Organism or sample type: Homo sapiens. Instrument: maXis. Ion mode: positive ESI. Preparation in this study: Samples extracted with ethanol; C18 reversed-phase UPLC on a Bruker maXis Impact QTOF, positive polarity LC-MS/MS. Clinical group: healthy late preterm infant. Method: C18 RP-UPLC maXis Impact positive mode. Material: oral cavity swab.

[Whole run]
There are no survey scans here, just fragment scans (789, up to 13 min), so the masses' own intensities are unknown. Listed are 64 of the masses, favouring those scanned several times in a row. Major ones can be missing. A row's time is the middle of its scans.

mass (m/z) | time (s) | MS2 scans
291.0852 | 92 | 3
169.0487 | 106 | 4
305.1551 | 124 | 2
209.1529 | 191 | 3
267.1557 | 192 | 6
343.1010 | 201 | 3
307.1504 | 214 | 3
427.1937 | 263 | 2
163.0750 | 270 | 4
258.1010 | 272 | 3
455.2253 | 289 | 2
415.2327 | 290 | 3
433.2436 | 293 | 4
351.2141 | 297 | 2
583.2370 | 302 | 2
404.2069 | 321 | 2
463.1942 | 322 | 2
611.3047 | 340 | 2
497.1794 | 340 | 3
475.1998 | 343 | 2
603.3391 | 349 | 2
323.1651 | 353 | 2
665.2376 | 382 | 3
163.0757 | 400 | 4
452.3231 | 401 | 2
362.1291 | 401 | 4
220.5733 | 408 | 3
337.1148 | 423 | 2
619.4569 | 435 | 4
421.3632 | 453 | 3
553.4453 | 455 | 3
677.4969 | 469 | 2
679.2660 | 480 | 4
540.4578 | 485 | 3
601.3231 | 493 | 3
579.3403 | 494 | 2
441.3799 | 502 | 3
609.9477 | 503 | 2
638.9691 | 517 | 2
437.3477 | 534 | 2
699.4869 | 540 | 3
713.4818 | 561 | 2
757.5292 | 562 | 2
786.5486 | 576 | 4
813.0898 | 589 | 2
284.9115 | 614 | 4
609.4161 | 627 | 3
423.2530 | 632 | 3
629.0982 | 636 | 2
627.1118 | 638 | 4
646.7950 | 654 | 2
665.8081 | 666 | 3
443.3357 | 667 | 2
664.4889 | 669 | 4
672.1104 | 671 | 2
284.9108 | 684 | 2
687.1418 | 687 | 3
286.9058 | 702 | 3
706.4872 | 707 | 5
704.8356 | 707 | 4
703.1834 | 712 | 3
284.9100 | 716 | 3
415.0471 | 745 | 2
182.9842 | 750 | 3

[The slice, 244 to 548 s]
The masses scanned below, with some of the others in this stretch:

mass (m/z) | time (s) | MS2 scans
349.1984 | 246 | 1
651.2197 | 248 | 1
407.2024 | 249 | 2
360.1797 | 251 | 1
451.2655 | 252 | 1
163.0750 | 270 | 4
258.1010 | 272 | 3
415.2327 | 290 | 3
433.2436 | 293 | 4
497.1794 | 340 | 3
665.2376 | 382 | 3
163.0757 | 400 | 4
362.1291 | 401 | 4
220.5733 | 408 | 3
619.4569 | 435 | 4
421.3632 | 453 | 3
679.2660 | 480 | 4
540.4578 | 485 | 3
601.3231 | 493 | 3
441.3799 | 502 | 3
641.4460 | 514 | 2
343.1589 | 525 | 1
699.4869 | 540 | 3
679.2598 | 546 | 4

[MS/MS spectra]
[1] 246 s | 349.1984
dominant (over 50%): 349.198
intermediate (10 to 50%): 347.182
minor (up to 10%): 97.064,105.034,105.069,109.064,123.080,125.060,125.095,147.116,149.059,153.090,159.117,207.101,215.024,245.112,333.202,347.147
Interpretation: Tentative composition C20H29O5+. A better scan would help confirm this.
Fragment ions:
  97.064 = C6H9O+
  105.034 = C7H5O+
  105.069 = C8H9+
  109.064 = C7H9O+
  123.080 = C8H11O+
  125.060 = C7H9O2+
  125.095 = C8H13O+
  147.116 = C11H15+
  149.059 = C9H9O2+
  153.090 = C9H13O2+
  159.117 = C12H15+
  207.101 = C12H15O3+
  349.198 = C20H29O5+ (precursor)

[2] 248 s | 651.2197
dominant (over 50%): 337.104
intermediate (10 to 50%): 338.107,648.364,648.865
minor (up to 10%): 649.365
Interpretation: Tentative composition C36H36NaO10+.

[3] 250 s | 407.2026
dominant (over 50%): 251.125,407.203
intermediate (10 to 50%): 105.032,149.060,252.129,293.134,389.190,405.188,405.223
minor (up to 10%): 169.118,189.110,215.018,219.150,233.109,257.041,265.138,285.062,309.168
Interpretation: Tentative composition C20H32NaO7+.
Fragment ions:
  149.060 = C9H9O2+
  169.118 = C8H18NaO2+
  189.110 = C9H17O4+
  293.134 = C14H22NaO5+
  389.190 = C20H30NaO6+
  407.203 = C20H32NaO7+ (precursor)

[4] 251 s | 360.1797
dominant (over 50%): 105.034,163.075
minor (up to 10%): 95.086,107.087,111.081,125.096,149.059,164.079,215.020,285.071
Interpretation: Tentatively Di(propylene glycol) dibenzoate, CC(COCC(C)OC(=O)c1ccccc1)OC(=O)c1ccccc1 (C20H22O5, [M+NH4]+). Likely class: Benzene and substituted derivatives.
Possible structures for C20H22O5 [M+NH4]+ (probability):
  Di(propylene glycol) dibenzoate, CC(COCC(C)OC(=O)c1ccccc1)OC(=O)c1ccccc1, p=60%
  2-(2-benzoyloxypropoxy)propyl benzoate, CC(COC(=O)c1ccccc1)OCC(C)OC(=O)c1ccccc1, p=14%
  2-(1-benzoyloxypropan-2-yloxy)propyl benzoate, CC(COC(=O)c1ccccc1)OC(C)COC(=O)c1ccccc1, p=6%
  3-(3-benzoyloxypropoxy)propyl benzoate, O=C(OCCCOCCCOC(=O)c1ccccc1)c1ccccc1, p=4%
  not listed, p=16%
Fragment ions:
  95.086 = C7H11+
  105.034 = C7H5O+
  107.087 = C8H11+
  111.081 = C7H11O+
  125.096 = C8H13O+
  149.059 = C9H9O2+
  163.075 = C10H11O2+

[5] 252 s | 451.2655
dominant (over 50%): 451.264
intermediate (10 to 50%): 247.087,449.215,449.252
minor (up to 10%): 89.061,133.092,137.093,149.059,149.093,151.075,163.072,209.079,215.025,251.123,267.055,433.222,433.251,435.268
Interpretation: Neutral losses: H2O to 433.251. Small ions: 89.061 C4H9O2+. Possible markers: 89.061 (polyethylene glycol unit).

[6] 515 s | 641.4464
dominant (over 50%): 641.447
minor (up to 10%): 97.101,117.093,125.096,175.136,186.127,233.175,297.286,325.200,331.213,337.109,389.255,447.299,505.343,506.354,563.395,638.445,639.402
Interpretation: Neutral losses: C6H6 to 563.395. Small ions: 97.101 C7H13+.

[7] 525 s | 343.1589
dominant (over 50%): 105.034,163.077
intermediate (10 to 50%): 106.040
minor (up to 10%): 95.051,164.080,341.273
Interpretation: Tentatively Di(propylene glycol) dibenzoate, CC(COCC(C)OC(=O)c1ccccc1)OC(=O)c1ccccc1 (C20H22O5, [M+H]+). Much of the strong signal is not assigned to this ion.

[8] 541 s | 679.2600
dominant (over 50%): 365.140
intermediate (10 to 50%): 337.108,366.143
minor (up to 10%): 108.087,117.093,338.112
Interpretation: Formula candidates: C33H43O15+, score 0.52. The first would be C33H42O15 as [M+H]+. Assuming C33H43O15+: assigned ions: 337.108 C20H17O5+, 117.093 C6H13O2+.

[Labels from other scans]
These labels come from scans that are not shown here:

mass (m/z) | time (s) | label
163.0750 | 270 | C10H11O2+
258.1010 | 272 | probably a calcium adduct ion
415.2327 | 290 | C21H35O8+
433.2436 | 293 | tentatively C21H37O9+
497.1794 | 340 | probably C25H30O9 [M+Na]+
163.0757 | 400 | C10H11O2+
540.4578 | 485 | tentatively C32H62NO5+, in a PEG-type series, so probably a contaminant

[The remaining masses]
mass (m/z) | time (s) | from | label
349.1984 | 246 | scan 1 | tentatively C20H29O5+
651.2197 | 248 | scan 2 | tentatively C36H36NaO10+
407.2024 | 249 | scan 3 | tentatively C20H32NaO7+
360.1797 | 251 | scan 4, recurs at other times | tentatively Di(propylene glycol) dibenzoate, C20H22O5 [M+NH4]+, usually a lab contaminant (perhaps background, or a peak's tail)
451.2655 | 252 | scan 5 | unlabelled
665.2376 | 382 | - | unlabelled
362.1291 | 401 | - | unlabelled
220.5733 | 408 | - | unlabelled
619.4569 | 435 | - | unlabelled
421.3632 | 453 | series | likely a PEG-type polymer or detergent, in a series with steps of C2H4O
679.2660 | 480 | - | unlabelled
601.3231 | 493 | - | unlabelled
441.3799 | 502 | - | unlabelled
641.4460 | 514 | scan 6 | unlabelled
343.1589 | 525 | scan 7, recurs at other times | tentatively Di(propylene glycol) dibenzoate, C20H22O5 [M+H]+ (the spectrum may be mixed), usually a lab contaminant (perhaps background, or a peak's tail)
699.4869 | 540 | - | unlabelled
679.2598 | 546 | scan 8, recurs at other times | unlabelled (perhaps background, or a peak's tail)